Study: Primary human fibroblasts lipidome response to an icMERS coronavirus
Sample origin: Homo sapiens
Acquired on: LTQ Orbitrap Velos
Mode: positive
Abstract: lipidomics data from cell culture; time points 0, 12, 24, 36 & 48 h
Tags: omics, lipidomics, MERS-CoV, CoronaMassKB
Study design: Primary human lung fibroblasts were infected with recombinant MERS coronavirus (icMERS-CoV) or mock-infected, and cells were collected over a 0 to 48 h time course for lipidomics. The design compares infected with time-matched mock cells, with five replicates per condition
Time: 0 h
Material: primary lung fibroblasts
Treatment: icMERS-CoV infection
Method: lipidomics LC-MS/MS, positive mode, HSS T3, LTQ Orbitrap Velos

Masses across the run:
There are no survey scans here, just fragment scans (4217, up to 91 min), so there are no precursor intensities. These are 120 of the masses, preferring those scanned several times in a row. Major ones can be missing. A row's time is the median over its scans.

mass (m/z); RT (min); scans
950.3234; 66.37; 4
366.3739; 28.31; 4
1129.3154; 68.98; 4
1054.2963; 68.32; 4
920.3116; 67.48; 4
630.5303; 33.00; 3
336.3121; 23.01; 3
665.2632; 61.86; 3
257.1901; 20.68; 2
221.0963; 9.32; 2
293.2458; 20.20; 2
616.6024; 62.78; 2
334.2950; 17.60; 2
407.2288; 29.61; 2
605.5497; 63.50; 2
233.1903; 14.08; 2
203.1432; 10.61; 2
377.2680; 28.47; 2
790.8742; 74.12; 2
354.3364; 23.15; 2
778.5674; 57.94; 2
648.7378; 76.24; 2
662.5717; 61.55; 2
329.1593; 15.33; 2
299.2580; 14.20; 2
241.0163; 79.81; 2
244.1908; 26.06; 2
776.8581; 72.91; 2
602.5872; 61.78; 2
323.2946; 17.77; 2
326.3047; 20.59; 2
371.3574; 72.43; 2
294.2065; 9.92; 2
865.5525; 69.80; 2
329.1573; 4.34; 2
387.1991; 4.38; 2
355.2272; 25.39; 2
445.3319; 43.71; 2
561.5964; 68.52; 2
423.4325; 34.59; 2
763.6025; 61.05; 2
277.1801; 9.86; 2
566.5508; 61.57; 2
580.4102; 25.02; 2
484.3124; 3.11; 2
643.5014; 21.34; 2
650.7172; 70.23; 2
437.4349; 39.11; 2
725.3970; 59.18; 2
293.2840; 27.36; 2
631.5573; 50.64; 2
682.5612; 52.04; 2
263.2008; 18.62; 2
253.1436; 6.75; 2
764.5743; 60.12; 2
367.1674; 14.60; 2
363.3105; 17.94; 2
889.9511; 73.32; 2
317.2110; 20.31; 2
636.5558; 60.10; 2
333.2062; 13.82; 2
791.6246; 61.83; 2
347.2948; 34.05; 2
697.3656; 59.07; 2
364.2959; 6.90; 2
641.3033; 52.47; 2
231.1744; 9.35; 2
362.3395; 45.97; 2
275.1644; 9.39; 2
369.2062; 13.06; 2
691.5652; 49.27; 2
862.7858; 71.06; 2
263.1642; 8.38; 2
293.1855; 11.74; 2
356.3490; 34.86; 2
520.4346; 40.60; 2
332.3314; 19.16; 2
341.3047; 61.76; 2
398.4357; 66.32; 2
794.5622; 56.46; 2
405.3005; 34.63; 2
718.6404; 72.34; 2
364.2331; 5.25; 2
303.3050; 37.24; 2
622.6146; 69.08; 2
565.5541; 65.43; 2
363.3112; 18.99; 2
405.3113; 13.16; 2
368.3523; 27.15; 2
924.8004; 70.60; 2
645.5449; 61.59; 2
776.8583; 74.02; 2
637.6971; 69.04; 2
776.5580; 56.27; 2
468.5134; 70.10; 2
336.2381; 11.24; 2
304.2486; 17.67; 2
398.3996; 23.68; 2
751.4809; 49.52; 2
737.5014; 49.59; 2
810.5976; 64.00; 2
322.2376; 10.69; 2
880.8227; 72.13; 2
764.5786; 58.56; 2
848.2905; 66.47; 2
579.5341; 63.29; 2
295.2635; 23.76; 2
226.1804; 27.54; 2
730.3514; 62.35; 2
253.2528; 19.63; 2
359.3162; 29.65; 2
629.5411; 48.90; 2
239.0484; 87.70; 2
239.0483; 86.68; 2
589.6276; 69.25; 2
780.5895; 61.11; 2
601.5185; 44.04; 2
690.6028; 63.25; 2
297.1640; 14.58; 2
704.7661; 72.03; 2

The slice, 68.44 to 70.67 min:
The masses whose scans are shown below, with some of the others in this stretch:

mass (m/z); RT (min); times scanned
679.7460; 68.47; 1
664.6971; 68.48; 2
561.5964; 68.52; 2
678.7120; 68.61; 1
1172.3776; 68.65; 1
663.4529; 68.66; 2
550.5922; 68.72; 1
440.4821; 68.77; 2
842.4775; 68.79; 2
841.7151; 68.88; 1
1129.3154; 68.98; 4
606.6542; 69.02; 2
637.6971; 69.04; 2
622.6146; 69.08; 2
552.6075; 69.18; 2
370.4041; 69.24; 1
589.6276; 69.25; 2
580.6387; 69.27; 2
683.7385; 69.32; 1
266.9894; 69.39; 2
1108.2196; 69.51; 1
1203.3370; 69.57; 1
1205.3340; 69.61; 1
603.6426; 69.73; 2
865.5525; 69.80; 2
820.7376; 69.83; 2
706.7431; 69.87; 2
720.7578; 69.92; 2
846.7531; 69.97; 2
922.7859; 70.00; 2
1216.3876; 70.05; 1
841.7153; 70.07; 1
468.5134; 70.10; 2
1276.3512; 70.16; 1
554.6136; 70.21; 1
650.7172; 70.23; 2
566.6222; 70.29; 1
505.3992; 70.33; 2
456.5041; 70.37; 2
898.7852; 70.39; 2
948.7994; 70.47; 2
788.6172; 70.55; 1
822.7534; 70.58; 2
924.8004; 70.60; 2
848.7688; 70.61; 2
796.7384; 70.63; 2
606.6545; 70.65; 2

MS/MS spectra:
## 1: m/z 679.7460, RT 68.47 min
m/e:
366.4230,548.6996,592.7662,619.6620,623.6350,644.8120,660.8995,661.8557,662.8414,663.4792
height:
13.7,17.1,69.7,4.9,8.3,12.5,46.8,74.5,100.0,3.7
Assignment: Likely inorganic or metal-containing ion.

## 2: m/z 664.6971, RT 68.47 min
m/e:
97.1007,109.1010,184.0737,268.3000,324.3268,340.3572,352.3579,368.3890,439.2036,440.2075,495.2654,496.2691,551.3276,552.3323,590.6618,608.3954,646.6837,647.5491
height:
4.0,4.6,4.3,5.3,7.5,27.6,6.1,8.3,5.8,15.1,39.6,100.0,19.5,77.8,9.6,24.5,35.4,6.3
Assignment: C44H90NO2+; most likely C44H89NO2 as [M+H]+. No structure assigned. Some main peaks are unassigned, so the spectrum may be mixed.

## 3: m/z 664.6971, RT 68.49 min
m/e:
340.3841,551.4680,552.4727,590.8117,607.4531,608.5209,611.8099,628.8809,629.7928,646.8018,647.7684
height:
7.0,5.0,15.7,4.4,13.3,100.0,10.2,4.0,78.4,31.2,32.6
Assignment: Tentative composition C44H90NO2+. This scan alone may not settle the call. Some main peaks are unassigned, so the spectrum may be mixed.

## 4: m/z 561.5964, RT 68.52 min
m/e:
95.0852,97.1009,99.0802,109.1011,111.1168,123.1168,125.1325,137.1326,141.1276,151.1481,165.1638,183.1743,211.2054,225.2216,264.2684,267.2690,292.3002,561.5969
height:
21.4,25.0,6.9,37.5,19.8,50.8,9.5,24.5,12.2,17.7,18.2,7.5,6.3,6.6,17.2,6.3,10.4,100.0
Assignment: Tentative composition C39H77O+.
Peak formulas, by exact mass: m/z 95.0852 C7H11+; m/z 97.1009 C7H13+; m/z 99.0802 C6H11O+; m/z 109.1011 C8H13+; m/z 111.1168 C8H15+; m/z 123.1168 C9H15+; m/z 125.1325 C9H17+; m/z 137.1326 C10H17+; m/z 141.1276 C9H17O+; m/z 151.1481 C11H19+; m/z 165.1638 C12H21+; m/z 183.1743 C12H23O+; m/z 211.2054 C14H27O+; m/z 225.2216 C15H29O+; m/z 267.2690 C18H35O+; m/z 561.5969 precursor
Candidates for C39H76O [M+H]+, with the chance of each: nonatriacont-30-en-2-one, CCCCCCCCC=CCCCCCCCCCCCCCCCCCCCCCCCCCCCC(C)=O (35%); none of these (65%)

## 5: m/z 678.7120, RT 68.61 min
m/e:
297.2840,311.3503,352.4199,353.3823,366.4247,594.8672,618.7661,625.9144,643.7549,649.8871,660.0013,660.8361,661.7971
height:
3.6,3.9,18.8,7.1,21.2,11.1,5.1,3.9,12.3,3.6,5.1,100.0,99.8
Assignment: Likely inorganic or metal-containing ion.

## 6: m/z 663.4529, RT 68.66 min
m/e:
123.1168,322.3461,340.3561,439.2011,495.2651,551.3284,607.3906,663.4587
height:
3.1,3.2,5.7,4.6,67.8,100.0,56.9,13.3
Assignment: [M+H]+ of C42H63O4P, probably Tris(2,4-di-tert-butylphenyl)phosphate, CC(C)(C)c1ccc(OP(=O)(Oc2ccc(C(C)(C)C)cc2C(C)(C)C)Oc2ccc(C(C)(C)C)cc2C(C)(C)C)c(C(C)(C)C)c1. Class: Organic phosphoric acids and derivatives.
Peak formulas, by exact mass: m/z 495.2651 C30H40O4P+ (C12H24 lost); m/z 551.3284 C34H48O4P+ (C8H16 lost); m/z 607.3906 C38H56O4P+ (C4H8 lost); m/z 663.4587 precursor
Candidates for C42H63O4P [M+H]+, with the chance of each: Tris(2,4-di-tert-butylphenyl)phosphate, CC(C)(C)c1ccc(OP(=O)(Oc2ccc(C(C)(C)C)cc2C(C)(C)C)Oc2ccc(C(C)(C)C)cc2C(C)(C)C)c(C(C)(C)C)c1 (78%); tris(3,5-ditert-butylphenyl) phosphate, CC(C)(C)c1cc(OP(=O)(Oc2cc(C(C)(C)C)cc(C(C)(C)C)c2)Oc2cc(C(C)(C)C)cc(C(C)(C)C)c2)cc(C(C)(C)C)c1 (4%); none of these (18%)

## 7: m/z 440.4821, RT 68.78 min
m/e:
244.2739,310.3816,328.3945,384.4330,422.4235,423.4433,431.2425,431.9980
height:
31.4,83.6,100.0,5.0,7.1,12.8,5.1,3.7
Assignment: Composition C29H62NO+; not identified further. This scan alone may not settle the call.

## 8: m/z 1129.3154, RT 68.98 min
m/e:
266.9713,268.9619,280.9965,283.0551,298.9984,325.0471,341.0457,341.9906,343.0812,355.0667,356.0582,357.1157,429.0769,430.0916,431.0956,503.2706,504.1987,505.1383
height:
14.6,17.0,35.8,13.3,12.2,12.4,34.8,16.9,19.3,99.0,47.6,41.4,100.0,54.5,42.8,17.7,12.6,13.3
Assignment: Likely siloxane background ion. This scan alone may not settle the call.

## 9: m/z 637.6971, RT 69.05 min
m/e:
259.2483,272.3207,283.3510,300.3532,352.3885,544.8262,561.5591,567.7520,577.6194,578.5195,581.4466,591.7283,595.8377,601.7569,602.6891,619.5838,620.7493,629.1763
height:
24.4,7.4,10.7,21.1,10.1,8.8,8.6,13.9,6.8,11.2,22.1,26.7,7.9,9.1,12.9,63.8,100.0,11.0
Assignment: Likely inorganic or metal-containing ion.

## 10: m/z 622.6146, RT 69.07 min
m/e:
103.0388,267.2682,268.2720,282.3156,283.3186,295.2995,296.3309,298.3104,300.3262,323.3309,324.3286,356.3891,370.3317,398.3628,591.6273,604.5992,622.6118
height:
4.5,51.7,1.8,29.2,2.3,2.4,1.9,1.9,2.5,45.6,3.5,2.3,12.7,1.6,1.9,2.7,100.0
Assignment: Tentative composition C40H80NO3+. This scan alone may not settle the call.
Peak formulas, by exact mass: m/z 103.0388 C4H7O3+; m/z 267.2682 C18H35O+; m/z 282.3156 C19H40N+; m/z 295.2995 C20H39O+; m/z 300.3262 C19H42NO+; m/z 323.3309 C22H43O+; m/z 356.3891 C23H50NO+; m/z 370.3317 C22H44NO3+; m/z 622.6118 precursor

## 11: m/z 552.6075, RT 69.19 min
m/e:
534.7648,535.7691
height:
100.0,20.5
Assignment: Likely inorganic or metal-containing ion.

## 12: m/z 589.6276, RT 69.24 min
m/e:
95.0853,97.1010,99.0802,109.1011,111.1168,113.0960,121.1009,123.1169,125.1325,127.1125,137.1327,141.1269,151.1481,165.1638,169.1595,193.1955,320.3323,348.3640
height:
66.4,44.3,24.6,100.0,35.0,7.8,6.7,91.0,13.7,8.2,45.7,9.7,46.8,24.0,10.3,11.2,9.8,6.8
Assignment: Tentative composition C41H81O+.
Peak formulas, by exact mass: m/z 95.0853 C7H11+; m/z 97.1010 C7H13+; m/z 99.0802 C6H11O+; m/z 109.1011 C8H13+; m/z 111.1168 C8H15+; m/z 113.0960 C7H13O+; m/z 121.1009 C9H13+; m/z 123.1169 C9H15+; m/z 125.1325 C9H17+; m/z 127.1125 C8H15O+; m/z 137.1327 C10H17+; m/z 141.1269 C9H17O+; m/z 151.1481 C11H19+; m/z 165.1638 C12H21+; m/z 169.1595 C11H21O+; m/z 193.1955 C14H25+

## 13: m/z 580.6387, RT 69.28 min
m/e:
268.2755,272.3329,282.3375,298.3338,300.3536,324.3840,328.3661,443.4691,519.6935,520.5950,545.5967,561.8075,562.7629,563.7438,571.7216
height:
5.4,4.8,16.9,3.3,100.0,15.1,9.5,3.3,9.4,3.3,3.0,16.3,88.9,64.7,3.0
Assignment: Composition C39H82NO+; not identified further. This scan alone may not settle the call.

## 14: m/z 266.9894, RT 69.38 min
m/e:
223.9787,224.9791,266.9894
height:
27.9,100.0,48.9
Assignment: Likely inorganic or metal-containing ion.

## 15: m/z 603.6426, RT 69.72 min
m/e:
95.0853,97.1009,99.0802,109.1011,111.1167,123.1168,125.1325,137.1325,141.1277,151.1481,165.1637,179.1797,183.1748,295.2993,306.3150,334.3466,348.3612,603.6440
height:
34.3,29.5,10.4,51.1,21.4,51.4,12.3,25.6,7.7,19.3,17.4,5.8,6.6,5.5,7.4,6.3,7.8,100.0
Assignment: Tentative composition C42H83O+.
Peak formulas, by exact mass: m/z 95.0853 C7H11+; m/z 97.1009 C7H13+; m/z 99.0802 C6H11O+; m/z 109.1011 C8H13+; m/z 111.1167 C8H15+; m/z 123.1168 C9H15+; m/z 125.1325 C9H17+; m/z 137.1325 C10H17+; m/z 141.1277 C9H17O+; m/z 151.1481 C11H19+; m/z 165.1637 C12H21+; m/z 179.1797 C13H23+; m/z 183.1748 C12H23O+; m/z 295.2993 C20H39O+; m/z 603.6440 precursor

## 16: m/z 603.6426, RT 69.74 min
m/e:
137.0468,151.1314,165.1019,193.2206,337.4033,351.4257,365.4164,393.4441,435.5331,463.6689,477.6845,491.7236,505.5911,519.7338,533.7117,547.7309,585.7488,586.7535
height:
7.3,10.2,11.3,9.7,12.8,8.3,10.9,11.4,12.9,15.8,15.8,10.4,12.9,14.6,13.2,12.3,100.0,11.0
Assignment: Tentative composition C42H83O+. This scan alone may not settle the call. Some main peaks are unassigned, so the spectrum may be mixed.

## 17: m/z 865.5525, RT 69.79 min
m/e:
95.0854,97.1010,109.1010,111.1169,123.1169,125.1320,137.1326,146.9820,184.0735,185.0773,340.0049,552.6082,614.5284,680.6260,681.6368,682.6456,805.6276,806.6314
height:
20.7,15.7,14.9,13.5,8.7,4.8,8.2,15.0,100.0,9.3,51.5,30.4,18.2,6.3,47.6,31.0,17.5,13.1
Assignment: By mass alone: 137.1326 C10H17+, 123.1169 C9H15+, 111.1169 C8H15+, 109.1010 C8H13+, 97.1010 C7H13+, 95.0854 C7H11+.

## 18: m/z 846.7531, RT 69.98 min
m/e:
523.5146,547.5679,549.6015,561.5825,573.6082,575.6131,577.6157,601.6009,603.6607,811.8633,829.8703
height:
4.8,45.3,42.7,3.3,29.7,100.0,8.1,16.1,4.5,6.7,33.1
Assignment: Tentative composition C53H100NO6+.
Peak formulas, by exact mass: m/z 575.6131 C40H79O+

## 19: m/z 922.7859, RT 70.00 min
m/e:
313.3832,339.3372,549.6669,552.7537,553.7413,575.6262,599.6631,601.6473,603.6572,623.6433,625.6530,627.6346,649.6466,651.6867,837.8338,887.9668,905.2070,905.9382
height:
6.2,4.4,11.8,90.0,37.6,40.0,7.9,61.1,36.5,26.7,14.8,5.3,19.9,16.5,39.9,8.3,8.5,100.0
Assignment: Tentative composition C59H104NO6+.

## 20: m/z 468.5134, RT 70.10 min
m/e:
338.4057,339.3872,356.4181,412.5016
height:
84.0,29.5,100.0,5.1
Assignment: Composition C31H66NO+; not identified further. This scan alone may not settle the call. Some main peaks are unassigned, so the spectrum may be mixed.

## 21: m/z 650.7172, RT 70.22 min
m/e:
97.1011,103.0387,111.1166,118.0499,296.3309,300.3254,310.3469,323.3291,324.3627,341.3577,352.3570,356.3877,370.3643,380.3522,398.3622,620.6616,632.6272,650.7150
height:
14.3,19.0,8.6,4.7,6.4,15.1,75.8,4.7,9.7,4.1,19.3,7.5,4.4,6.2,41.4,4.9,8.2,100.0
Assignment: Likely inorganic or metal-containing ion. This scan alone may not settle the call.

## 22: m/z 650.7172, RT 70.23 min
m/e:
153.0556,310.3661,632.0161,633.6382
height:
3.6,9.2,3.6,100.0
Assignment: Likely inorganic or metal-containing ion. This scan alone may not settle the call.

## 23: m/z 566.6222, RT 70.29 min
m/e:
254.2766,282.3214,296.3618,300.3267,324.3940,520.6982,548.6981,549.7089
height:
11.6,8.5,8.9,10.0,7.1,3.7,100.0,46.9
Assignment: Tentative composition C38H80NO+. This scan alone may not settle the call.

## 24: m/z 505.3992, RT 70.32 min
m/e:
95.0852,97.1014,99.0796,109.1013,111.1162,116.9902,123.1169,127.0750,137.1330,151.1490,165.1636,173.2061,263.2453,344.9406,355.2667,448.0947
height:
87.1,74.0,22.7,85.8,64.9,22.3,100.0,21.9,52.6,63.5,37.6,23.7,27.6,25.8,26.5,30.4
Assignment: By mass alone: 165.1636 C12H21+, 137.1330 C10H17+, 123.1169 C9H15+, 111.1162 C8H15+, 109.1013 C8H13+, 97.1014 C7H13+, 95.0852 C7H11+. Candidate ion formulas, none certain: C30H53N2O4+, score 0.48.

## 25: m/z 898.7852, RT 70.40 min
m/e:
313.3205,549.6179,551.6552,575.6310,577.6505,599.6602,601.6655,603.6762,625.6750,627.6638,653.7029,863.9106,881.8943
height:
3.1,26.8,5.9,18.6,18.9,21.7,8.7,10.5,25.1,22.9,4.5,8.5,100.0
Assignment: Tentative composition C57H104NO6+.

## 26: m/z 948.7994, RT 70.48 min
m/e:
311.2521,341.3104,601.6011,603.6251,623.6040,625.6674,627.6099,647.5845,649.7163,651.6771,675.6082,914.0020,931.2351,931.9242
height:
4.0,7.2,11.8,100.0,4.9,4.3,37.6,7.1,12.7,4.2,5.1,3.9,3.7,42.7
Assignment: Tentative composition C61H106NO6+.

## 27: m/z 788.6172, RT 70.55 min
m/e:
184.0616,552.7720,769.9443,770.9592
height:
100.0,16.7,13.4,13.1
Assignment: Tentative composition C44H87NO8P+.

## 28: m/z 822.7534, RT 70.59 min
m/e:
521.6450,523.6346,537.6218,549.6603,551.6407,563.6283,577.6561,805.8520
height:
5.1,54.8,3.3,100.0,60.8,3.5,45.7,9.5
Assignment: Composition C51H100NO6+; not identified further. This scan alone may not settle the call.

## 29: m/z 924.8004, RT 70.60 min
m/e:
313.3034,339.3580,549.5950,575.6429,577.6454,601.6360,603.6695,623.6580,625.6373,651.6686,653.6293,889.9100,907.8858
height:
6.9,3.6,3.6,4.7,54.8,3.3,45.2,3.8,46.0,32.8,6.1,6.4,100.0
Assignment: Tentative composition C59H106NO6+.

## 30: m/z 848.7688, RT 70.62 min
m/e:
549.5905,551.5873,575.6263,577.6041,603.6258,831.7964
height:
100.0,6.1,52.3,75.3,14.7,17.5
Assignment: Composition C53H102NO6+; not identified further. This scan alone may not settle the call.

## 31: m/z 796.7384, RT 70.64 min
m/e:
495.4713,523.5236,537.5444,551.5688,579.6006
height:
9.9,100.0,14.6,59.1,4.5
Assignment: Composition C49H98NO6+; not identified further. This scan alone may not settle the call. Some main peaks are unassigned, so the spectrum may be mixed.

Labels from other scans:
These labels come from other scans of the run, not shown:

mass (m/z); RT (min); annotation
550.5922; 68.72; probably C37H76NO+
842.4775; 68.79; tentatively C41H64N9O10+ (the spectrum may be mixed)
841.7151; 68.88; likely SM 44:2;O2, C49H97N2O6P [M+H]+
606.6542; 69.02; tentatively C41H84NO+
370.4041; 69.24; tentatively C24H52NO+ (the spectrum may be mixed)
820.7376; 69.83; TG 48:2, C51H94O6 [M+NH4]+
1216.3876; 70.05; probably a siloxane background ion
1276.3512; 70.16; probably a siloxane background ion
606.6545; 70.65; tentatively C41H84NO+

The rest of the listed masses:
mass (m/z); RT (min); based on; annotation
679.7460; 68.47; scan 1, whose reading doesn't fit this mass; unassigned
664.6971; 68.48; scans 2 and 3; probably C44H89NO2 [M+H]+ (the spectrum may be mixed)
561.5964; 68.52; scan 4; tentatively C39H77O+
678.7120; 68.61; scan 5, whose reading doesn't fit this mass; unassigned
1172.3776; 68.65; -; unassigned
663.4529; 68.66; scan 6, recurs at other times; likely Tris(2,4-di-tert-butylphenyl)phosphate, C42H63O4P [M+H]+, usually a lab contaminant (perhaps background, or a peak's tail)
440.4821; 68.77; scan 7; probably C29H62NO+
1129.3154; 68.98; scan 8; probably a siloxane background ion
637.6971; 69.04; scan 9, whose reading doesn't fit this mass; unassigned
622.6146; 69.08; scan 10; tentatively C40H80NO3+
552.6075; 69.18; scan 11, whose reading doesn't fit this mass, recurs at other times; unassigned (perhaps background, or a peak's tail)
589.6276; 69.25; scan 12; tentatively C41H81O+
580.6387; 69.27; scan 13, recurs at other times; probably C39H82NO+ (perhaps background, or a peak's tail)
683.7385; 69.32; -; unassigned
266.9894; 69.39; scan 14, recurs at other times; probably an inorganic or metal-containing ion (perhaps background, or a peak's tail)
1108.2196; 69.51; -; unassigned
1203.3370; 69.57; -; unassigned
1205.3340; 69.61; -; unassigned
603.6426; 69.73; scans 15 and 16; tentatively C42H83O+
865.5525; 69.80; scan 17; unassigned
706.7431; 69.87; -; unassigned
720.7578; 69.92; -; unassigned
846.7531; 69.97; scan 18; tentatively C53H100NO6+
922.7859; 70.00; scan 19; tentatively C59H104NO6+
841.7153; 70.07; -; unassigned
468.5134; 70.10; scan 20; probably C31H66NO+ (the spectrum may be mixed)
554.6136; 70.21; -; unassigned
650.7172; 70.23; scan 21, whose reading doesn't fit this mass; unassigned
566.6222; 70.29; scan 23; tentatively C38H80NO+
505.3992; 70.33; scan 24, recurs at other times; unassigned (perhaps background, or a peak's tail)
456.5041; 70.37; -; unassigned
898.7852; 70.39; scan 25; tentatively C57H104NO6+
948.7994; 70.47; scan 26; tentatively C61H106NO6+
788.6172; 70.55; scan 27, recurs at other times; tentatively C44H87NO8P+ (perhaps background, or a peak's tail)
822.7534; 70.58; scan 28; probably C51H100NO6+
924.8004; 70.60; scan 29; tentatively C59H106NO6+
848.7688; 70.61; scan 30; probably C53H102NO6+
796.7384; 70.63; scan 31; probably C49H98NO6+ (the spectrum may be mixed)